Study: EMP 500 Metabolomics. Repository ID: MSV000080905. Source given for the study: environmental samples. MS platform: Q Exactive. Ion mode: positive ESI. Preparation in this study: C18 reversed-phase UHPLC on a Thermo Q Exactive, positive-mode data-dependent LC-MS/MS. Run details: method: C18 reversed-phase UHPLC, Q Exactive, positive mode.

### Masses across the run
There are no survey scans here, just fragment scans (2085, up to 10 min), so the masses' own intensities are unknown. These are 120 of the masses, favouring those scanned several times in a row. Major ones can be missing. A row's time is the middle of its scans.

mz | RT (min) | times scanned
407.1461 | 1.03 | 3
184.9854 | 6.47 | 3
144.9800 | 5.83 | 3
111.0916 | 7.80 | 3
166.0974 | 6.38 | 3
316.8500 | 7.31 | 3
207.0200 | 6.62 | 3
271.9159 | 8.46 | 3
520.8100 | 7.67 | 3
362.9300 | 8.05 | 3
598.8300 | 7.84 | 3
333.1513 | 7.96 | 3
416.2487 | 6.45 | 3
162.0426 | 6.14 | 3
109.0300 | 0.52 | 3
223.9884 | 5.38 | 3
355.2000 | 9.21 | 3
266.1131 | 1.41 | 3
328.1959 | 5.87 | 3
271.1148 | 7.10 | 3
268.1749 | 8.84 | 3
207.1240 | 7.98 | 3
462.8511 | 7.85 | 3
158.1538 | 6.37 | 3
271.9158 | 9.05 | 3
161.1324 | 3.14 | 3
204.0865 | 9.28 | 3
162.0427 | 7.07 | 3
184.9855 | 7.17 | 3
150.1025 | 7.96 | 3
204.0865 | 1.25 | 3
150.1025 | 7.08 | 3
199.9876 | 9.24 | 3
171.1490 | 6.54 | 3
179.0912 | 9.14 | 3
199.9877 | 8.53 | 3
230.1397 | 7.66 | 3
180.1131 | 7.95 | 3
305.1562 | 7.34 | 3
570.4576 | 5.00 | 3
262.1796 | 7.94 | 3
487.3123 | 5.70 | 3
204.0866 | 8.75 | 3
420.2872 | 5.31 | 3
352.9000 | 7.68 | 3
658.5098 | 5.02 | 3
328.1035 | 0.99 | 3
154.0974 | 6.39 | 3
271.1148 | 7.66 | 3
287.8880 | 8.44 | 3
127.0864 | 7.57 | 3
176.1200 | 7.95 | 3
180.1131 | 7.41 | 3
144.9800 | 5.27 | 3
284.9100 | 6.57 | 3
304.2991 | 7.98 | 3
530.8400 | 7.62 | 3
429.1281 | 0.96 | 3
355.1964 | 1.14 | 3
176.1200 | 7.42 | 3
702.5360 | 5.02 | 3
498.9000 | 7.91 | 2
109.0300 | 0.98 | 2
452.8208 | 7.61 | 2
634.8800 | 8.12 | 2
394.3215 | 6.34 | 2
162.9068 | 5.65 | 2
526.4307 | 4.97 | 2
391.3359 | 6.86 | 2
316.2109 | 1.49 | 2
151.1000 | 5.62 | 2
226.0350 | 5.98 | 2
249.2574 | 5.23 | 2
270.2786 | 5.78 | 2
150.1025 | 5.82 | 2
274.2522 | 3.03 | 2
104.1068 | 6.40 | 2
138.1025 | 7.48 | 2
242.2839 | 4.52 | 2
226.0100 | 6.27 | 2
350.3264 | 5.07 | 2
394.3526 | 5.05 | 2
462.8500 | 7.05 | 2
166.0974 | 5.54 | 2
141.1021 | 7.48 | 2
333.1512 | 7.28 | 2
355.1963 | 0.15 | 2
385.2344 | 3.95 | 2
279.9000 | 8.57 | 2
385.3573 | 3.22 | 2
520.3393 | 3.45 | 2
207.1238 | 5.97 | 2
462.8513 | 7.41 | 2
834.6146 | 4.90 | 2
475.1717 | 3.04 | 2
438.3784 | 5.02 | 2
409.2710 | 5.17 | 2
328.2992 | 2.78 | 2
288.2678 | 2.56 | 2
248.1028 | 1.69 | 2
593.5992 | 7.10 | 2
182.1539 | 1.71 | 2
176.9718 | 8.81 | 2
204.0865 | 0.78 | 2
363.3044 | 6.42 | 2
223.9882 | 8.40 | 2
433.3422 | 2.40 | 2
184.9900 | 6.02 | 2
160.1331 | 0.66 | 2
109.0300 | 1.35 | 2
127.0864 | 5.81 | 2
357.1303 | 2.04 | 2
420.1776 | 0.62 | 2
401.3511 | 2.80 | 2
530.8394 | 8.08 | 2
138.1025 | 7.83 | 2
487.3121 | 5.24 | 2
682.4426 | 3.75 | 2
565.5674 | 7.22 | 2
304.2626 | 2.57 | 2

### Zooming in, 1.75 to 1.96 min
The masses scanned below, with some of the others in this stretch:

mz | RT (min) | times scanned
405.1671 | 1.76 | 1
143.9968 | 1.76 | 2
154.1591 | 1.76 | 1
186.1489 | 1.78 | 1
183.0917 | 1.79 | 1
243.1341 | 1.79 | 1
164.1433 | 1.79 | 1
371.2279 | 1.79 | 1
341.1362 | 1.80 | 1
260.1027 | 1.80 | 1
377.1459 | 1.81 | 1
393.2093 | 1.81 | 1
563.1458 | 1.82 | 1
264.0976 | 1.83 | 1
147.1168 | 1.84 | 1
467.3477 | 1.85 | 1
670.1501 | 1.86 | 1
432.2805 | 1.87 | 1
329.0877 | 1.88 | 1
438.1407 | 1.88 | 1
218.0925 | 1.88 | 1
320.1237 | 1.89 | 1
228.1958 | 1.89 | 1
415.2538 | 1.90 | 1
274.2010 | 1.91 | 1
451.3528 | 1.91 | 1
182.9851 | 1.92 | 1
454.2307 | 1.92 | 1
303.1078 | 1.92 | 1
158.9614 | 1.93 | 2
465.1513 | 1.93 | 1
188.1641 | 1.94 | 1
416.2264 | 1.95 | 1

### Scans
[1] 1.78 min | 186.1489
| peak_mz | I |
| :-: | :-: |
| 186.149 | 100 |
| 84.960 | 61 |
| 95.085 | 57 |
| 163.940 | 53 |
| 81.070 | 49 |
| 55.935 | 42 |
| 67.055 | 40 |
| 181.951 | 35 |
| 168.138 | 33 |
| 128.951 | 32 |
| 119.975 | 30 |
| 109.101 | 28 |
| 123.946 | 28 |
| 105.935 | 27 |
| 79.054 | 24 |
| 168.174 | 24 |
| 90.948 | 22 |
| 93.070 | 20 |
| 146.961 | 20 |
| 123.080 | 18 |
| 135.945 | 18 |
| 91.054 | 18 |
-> Ion formula probably C10H20NO2+.

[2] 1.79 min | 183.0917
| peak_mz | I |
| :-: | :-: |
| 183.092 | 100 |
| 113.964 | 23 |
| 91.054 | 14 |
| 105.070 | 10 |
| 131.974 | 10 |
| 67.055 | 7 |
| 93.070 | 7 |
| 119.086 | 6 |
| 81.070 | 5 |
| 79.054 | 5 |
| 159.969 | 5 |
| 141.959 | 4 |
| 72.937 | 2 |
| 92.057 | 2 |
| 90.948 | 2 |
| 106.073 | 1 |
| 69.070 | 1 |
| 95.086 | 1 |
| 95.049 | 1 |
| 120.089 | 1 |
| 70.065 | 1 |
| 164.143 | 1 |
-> Ion formula probably C12H11N2+. This spectrum alone may not be enough to confirm it.

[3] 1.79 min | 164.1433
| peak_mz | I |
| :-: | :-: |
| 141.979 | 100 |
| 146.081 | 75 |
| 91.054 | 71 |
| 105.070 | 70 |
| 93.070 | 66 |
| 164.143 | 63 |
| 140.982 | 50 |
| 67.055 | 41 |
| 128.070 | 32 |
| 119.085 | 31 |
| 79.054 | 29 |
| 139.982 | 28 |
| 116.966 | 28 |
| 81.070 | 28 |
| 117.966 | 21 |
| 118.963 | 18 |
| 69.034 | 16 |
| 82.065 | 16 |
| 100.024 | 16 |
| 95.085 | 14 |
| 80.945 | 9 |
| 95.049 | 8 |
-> Composition C11H18N+; not identified further.

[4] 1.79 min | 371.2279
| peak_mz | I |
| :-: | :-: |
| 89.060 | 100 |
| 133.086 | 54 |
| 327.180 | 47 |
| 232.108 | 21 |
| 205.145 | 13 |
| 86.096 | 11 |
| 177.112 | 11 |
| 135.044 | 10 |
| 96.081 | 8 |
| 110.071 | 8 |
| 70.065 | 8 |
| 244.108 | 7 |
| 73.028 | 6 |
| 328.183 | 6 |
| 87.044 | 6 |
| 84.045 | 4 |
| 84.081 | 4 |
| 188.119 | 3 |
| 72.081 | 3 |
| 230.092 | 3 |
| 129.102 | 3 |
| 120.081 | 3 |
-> Formula candidates: C17H31N4O5+, score 0.24. Small ions: 133.086 C6H13O3+, 110.071 C5H8N3+, 96.081 C6H10N+, 89.060 C4H9O2+, 87.044 C4H7O2+, 86.096 C5H12N+, 73.028 C3H5O2+, 70.065 C4H8N+. Possible markers: 133.086 (polyethylene glycol unit), 89.060 (polyethylene glycol unit).

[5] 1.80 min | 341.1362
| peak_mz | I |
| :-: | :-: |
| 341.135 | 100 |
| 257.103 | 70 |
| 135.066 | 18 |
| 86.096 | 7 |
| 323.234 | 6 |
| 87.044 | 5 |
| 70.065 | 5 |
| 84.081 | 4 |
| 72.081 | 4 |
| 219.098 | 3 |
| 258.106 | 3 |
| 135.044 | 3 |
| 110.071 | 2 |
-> C16H17N6O3+; most likely C16H16N6O3 as [M+H]+. No structure assigned.
Assigned peaks:
70.065 = C4H8N+
72.081 = C4H10N+
84.081 = C5H10N+
87.044 = C4H7O2+
135.044 = C8H7O2+
135.066 = C6H7N4+
219.098 = C9H11N6O+
257.103 = C13H13N4O2+ (loss of C3H4N2O)
341.135 = C16H17N6O3+ precursor
Ranked candidates for C16H16N6O3 [M+H]+:
clathridimine, CN1C(=N)NC(=Nc2nc(Cc3ccc4c(c3)OCO4)cn2C)C1=O 25%
Cc1noc(CNc2ncc(Cc3ccc4c(c3)OCO4)c(N)n2)n1 (in silico) 5%
other 70%

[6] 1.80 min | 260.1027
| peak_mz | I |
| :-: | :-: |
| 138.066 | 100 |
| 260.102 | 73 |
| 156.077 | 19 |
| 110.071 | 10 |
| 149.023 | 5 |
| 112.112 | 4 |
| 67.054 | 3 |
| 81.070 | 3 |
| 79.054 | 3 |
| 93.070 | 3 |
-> Ion formula probably C13H14N3O3+.
Assigned peaks:
110.071 = C5H8N3+
138.066 = C6H8N3O+
149.023 = C8H5O3+
156.077 = C6H10N3O2+
260.102 = C13H14N3O3+ precursor

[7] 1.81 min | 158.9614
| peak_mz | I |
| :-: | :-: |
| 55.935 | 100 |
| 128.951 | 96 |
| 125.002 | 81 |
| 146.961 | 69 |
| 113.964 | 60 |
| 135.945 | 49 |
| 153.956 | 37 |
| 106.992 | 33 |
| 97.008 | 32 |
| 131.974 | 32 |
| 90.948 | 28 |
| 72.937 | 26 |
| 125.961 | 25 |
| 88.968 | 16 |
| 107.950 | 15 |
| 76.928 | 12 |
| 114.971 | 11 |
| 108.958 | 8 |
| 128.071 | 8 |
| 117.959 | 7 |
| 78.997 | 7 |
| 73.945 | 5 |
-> Reads as salt cluster ion.

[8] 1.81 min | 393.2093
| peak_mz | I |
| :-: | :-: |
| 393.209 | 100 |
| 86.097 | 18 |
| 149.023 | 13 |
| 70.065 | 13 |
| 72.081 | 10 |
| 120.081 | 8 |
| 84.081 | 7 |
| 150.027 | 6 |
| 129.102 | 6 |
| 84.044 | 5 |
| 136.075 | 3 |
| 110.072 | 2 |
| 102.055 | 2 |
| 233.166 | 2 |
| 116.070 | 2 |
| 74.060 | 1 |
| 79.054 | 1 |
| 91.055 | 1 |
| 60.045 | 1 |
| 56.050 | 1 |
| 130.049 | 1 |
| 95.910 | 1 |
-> Small ions: 130.049 C5H8NO3+, 120.081 C8H10N+, 116.070 C5H10NO2+, 102.055 C4H8NO2+, 91.055 C7H7+, 86.097 C5H12N+, 84.081 C5H10N+, 84.044 C4H6NO+, 79.054 C6H7+, 74.060 C3H8NO+, 72.081 C4H10N+, 70.065 C4H8N+, 60.045 C2H6NO+, 56.050 C3H6N+. Possible markers: 120.081 (phenylalanine immonium), 86.097 (leucine or isoleucine immonium), 84.081 (lysine or pipecolate immonium).

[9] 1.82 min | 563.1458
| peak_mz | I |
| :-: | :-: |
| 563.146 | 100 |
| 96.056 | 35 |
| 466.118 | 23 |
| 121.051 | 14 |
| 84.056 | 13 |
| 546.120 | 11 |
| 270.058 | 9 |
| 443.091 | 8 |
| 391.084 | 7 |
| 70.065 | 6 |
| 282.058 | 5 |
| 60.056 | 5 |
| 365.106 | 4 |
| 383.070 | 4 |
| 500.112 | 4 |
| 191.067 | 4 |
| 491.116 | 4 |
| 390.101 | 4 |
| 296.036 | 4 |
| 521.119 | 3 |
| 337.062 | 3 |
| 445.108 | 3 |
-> Formula candidates: C20H27N4O15+, score 0.70. Assuming C20H27N4O15+: peaks explained: 546.120 C20H24N3O15+, 500.112 C19H22N3O13+, 491.116 C18H23N2O14+, 466.118 C17H24NO14+, 445.108 C17H21N2O12+, 391.084 C10H19N2O14+, 383.070 C15H15N2O10+, 121.051 C5H5N4+, 96.056 C4H6N3+, 84.056 C3H6N3+, 70.065 C4H8N+. Losses from the precursor: NH3 to 546.120.

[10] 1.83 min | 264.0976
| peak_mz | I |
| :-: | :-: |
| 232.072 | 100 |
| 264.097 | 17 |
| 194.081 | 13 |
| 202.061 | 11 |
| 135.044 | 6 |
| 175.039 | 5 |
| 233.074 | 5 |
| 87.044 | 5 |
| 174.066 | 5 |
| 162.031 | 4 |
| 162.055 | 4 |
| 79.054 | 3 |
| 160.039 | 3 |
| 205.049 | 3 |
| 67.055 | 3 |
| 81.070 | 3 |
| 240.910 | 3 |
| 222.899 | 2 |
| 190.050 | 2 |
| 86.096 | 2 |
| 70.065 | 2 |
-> C12H14N3O4+; most likely C12H13N3O4 as [M+H]+. No structure assigned. Likely class: Carboxylic acids and derivatives.
Assigned peaks:
87.044 = C4H7O2+
135.044 = C8H7O2+
174.066 = C9H8N3O+ (loss of C3H6O3)
175.039 = C10H7O3+ (loss of C2H7N3O)
194.081 = C10H12NO3+ (loss of C2H2N2O)
202.061 = C10H8N3O2+ (loss of C2H6O2)
232.072 = C11H10N3O3+ (loss of CH4O)
264.097 = C12H14N3O4+ precursor
Ranked candidates for C12H13N3O4 [M+H]+:
COC1(Cc2ccc3c(c2)OCO3)N=C(N)NC1=O (in silico) 12%
other 88%

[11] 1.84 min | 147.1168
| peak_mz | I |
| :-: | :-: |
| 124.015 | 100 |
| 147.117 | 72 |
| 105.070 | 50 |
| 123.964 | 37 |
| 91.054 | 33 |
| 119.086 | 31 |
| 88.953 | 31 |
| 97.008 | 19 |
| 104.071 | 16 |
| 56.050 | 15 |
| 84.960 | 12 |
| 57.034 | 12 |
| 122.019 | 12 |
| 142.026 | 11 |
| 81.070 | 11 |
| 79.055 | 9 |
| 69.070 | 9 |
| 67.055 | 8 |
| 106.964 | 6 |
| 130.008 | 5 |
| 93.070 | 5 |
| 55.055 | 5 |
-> Ion formula probably C11H15+. Another ion of the same compound would help confirm this. Some main peaks are unassigned, so the spectrum may be mixed.

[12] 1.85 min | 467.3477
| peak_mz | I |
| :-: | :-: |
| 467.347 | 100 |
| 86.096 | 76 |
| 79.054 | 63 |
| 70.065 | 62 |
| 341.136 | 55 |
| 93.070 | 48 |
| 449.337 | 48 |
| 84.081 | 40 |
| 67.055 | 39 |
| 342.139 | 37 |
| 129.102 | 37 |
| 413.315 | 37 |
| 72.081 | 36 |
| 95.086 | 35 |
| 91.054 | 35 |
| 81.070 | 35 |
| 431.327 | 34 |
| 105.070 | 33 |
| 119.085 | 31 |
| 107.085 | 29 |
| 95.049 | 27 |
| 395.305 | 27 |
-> Ion formula probably C26H47N2O5+. Another ion of the same compound would help confirm this.
Assigned peaks:
67.055 = C5H7+
70.065 = C4H8N+
72.081 = C4H10N+
79.054 = C6H7+
81.070 = C6H9+
84.081 = C5H10N+
86.096 = C5H12N+
91.054 = C7H7+
93.070 = C7H9+
95.049 = C6H7O+
95.086 = C7H11+
105.070 = C8H9+
107.085 = C8H11+
119.085 = C9H11+
129.102 = C6H13N2O+
395.305 = C26H39N2O+
413.315 = C26H41N2O2+ (loss of 3 H2O)
431.327 = C26H43N2O3+ (loss of 2 H2O)
449.337 = C26H45N2O4+ (loss of H2O)
467.347 = C26H47N2O5+ precursor

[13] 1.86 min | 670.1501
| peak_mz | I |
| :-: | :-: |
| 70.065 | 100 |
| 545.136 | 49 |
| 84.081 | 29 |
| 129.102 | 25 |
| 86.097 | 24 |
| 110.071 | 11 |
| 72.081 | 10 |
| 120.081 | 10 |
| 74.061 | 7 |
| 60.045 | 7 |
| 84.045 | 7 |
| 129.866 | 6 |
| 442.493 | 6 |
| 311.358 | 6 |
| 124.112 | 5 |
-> Small ions: 129.102 C6H13N2O+, 124.112 C8H14N+, 120.081 C8H10N+, 110.071 C5H8N3+, 86.097 C5H12N+, 84.081 C5H10N+, 84.045 C4H6NO+, 74.061 C3H8NO+, 72.081 C4H10N+, 70.065 C4H8N+, 60.045 C2H6NO+. Possible markers: 86.097 (leucine or isoleucine immonium), 84.081 (lysine or pipecolate immonium), 70.065 (proline immonium).

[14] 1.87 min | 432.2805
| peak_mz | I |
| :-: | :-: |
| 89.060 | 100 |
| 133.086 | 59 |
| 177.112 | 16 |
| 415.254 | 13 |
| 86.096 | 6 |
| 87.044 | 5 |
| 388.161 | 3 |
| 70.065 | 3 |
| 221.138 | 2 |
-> Likely Nonaethylene glycol, OCCOCCOCCOCCOCCOCCOCCOCCOCCO (C18H38O10, [M+NH4]+). Likely class: Organooxygen compounds.
Assigned peaks:
87.044 = C4H7O2+
89.060 = C4H9O2+ (*CCOCCO)
133.086 = C6H13O3+ (*CCOCCOCCO)
177.112 = C8H17O4+ (*CCOCCOCCOCCO)
415.254 = C18H39O10+ (loss of NH3)
Ranked candidates for C18H38O10 [M+NH4]+:
Nonaethylene glycol, OCCOCCOCCOCCOCCOCCOCCOCCOCCO 88%
other 12%

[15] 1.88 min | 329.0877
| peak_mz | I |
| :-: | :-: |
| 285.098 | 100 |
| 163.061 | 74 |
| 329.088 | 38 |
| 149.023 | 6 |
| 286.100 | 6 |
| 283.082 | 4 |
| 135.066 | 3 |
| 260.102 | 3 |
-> Ion formula probably C15H13N4O5+.
Assigned peaks:
149.023 = C8H5O3+
163.061 = C7H7N4O+
283.082 = C14H11N4O3+ (loss of CH2O2)
285.098 = C14H13N4O3+ (loss of CO2)
329.088 = C15H13N4O5+ precursor

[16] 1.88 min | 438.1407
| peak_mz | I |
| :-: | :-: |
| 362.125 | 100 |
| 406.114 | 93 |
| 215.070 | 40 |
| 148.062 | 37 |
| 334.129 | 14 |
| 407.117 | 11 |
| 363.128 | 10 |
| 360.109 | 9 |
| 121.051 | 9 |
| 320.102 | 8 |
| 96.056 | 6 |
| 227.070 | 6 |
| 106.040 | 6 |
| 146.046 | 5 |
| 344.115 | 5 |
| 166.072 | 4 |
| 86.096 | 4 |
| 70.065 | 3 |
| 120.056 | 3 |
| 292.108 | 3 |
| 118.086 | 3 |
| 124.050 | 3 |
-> C21H20N5O6+; most likely C21H19N5O6 as [M+H]+. No structure assigned.
Assigned peaks:
86.096 = C5H12N+
96.056 = C4H6N3+
106.040 = C5H4N3+
121.051 = C5H5N4+
146.046 = C6H4N5+
148.062 = C6H6N5+
166.072 = C6H8N5O+
215.070 = C13H11O3+
227.070 = C14H11O3+
320.102 = C18H14N3O3+
344.115 = C19H14N5O2+ (loss of C2H6O4)
360.109 = C19H14N5O3+ (loss of C2H6O3)
362.125 = C19H16N5O3+ (loss of C2H4O3)
406.114 = C20H16N5O5+ (loss of CH4O)

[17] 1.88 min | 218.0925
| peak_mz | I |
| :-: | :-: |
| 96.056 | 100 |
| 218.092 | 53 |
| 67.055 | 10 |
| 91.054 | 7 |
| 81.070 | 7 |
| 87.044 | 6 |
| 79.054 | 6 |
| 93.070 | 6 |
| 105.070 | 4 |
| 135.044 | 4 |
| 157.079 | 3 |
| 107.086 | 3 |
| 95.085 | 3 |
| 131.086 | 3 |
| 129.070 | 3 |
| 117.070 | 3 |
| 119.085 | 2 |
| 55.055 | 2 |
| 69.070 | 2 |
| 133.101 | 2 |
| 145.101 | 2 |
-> Ion formula probably C11H12N3O2+.
Assigned peaks:
67.055 = C5H7+
79.054 = C6H7+
81.070 = C6H9+
87.044 = C4H7O2+
91.054 = C7H7+
93.070 = C7H9+
96.056 = C4H6N3+
105.070 = C8H9+
218.092 = C11H12N3O2+ precursor

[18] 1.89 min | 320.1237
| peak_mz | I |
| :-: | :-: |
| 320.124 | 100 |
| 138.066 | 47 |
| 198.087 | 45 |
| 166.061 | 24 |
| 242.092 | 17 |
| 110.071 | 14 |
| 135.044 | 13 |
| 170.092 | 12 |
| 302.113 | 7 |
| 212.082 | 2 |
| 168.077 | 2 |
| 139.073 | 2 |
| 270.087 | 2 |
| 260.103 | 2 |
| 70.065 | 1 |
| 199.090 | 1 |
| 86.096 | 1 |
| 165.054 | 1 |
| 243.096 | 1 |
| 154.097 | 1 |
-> C15H18N3O5+; most likely C15H17N3O5 as [M+H]+. No structure assigned.
Assigned peaks:
110.071 = C5H8N3+
135.044 = C8H7O2+
138.066 = C6H8N3O+
166.061 = C7H8N3O2+
168.077 = C7H10N3O2+
170.092 = C7H12N3O2+
198.087 = C8H12N3O3+
212.082 = C12H10N3O+
242.092 = C13H12N3O2+ (loss of C2H6O3)
302.113 = C15H16N3O4+ (loss of H2O)
320.124 = C15H18N3O5+ precursor

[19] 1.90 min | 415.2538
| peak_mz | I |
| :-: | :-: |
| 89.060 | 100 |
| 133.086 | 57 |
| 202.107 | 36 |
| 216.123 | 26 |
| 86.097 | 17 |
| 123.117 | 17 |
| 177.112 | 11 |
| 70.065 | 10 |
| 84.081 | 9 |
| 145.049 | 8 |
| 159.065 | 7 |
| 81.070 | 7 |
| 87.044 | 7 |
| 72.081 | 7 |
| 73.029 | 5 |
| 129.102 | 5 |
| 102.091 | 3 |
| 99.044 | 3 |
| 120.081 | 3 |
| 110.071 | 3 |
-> Formula candidates: C19H35N4O6+, score 0.17. Small ions: 133.086 C6H13O3+, 123.117 C9H15+, 89.060 C4H9O2+, 87.044 C4H7O2+, 86.097 C5H12N+, 84.081 C5H10N+, 81.070 C6H9+, 73.029 C3H5O2+, 72.081 C4H10N+, 70.065 C4H8N+. Possible markers: 133.086 (polyethylene glycol unit), 89.060 (polyethylene glycol unit), 86.097 (leucine or isoleucine immonium).

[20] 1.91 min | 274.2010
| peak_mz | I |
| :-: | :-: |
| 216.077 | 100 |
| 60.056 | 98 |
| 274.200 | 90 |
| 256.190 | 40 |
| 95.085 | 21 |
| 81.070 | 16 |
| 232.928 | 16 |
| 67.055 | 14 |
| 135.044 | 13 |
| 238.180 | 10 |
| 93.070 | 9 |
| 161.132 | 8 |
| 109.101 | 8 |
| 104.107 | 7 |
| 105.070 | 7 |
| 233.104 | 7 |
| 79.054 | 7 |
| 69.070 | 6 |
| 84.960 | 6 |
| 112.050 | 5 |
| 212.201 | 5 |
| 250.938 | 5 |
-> Ion formula probably C14H28NO4+. A better scan would help confirm this.
Assigned peaks:
67.055 = C5H7+
69.070 = C5H9+
79.054 = C6H7+
81.070 = C6H9+
93.070 = C7H9+
95.085 = C7H11+
105.070 = C8H9+
109.101 = C8H13+
135.044 = C8H7O2+
161.132 = C12H17+
212.201 = C13H26NO+ (loss of CH2O3)
238.180 = C14H24NO2+ (loss of 2 H2O)
256.190 = C14H26NO3+ (loss of H2O)
274.200 = C14H28NO4+ precursor

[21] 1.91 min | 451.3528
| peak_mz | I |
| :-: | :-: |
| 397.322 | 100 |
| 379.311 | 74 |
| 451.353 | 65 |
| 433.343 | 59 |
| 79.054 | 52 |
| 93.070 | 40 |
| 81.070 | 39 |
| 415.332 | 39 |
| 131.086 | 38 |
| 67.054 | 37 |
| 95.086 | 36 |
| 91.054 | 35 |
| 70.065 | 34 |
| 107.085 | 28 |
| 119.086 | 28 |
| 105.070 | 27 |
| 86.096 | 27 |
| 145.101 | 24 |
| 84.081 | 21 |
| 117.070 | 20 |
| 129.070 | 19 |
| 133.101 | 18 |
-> Ion formula probably C26H47N2O4+. This spectrum alone may not be enough to confirm it.
Assigned peaks:
67.054 = C5H7+
70.065 = C4H8N+
79.054 = C6H7+
81.070 = C6H9+
84.081 = C5H10N+
86.096 = C5H12N+
91.054 = C7H7+
93.070 = C7H9+
95.086 = C7H11+
105.070 = C8H9+
107.085 = C8H11+
117.070 = C9H9+
119.086 = C9H11+
129.070 = C10H9+
131.086 = C10H11+
133.101 = C10H13+
145.101 = C11H13+
379.311 = C26H39N2+
397.322 = C26H41N2O+ (loss of 3 H2O)
415.332 = C26H43N2O2+ (loss of 2 H2O)
433.343 = C26H45N2O3+ (loss of H2O)
451.353 = C26H47N2O4+ precursor

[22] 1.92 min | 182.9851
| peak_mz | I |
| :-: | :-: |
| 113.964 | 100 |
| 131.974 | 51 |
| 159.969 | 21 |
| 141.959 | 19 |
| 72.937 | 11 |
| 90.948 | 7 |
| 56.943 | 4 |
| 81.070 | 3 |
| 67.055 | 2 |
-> Reads as inorganic or metal-containing ion.

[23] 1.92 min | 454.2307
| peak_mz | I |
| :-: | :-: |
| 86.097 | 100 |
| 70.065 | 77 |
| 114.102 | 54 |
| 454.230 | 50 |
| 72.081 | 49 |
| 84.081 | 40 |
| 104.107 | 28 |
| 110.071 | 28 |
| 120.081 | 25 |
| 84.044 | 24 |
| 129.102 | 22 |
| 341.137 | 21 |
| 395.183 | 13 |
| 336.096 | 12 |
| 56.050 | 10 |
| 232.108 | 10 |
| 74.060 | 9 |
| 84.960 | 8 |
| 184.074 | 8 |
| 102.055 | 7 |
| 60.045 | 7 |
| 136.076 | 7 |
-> Small ions: 136.076 C8H10NO+, 120.081 C8H10N+, 114.102 C5H12N3+, 110.071 C5H8N3+, 104.107 C5H14NO+, 102.055 C4H8NO2+, 86.097 C5H12N+, 84.081 C5H10N+, 84.044 C4H6NO+, 74.060 C3H8NO+, 72.081 C4H10N+, 70.065 C4H8N+, 60.045 C2H6NO+, 56.050 C3H6N+. Possible markers: 120.081 (phenylalanine immonium), 110.071 (histidine immonium), 104.107 (choline).

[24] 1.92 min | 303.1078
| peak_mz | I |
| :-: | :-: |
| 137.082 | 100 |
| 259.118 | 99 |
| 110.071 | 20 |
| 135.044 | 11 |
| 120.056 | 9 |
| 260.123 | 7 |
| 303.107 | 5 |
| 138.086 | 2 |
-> Formula candidates: C14H15N4O4+, score 0.77. Top candidate: [M+H]+ of C14H14N4O4. Assuming C14H15N4O4+: assigned ions: 259.118 C13H15N4O2+, 137.082 C6H9N4+, 135.044 C8H7O2+, 120.056 C6H6N3+, 110.071 C5H8N3+. Losses from the precursor: CO2 to 259.118.

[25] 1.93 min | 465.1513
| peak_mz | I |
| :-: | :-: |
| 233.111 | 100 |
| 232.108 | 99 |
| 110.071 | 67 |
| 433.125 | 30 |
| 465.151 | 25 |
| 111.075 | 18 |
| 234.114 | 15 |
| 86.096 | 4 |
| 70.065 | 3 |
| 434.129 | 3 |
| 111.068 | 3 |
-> Losses from the precursor: CH4O to 433.125. Small ions: 110.071 C5H8N3+. Possible markers: 110.071 (histidine immonium).

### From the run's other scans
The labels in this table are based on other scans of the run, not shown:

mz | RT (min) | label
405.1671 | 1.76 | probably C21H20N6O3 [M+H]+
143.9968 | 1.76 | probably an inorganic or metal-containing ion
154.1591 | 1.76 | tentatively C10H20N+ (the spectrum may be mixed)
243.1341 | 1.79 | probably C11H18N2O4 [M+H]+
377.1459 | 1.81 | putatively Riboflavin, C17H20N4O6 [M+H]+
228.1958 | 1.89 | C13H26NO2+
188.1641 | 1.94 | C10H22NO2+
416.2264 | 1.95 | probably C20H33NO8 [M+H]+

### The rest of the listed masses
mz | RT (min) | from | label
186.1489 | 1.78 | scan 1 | tentatively C10H20NO2+
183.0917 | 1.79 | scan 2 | tentatively C12H11N2+
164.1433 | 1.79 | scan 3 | probably C11H18N+
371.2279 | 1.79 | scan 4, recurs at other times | not assigned (perhaps background, or a peak's tail)
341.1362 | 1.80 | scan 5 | probably C16H16N6O3 [M+H]+
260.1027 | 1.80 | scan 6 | tentatively C13H14N3O3+
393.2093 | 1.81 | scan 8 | not assigned
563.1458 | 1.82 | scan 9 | not assigned
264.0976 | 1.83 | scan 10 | probably C12H13N3O4 [M+H]+
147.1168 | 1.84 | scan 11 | tentatively C11H15+ (the spectrum may be mixed)
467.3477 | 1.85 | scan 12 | tentatively C26H47N2O5+
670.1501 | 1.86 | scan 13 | not assigned
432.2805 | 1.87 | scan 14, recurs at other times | likely Nonaethylene glycol, C18H38O10 [M+NH4]+, usually a lab contaminant (perhaps background, or a peak's tail)
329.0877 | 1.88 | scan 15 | tentatively C15H13N4O5+
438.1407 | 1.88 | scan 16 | probably C21H19N5O6 [M+H]+
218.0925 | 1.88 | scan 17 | tentatively C11H12N3O2+
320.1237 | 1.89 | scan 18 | probably C15H17N3O5 [M+H]+
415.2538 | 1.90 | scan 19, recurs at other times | not assigned (perhaps background, or a peak's tail)
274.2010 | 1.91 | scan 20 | tentatively C14H28NO4+
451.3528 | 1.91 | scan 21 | tentatively C26H47N2O4+
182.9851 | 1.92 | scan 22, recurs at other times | probably an inorganic or metal-containing ion (perhaps background, or a peak's tail)
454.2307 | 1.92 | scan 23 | not assigned
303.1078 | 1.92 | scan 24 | not assigned
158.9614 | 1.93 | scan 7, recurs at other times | probably a salt cluster ion (perhaps background, or a peak's tail)
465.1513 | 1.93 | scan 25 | not assigned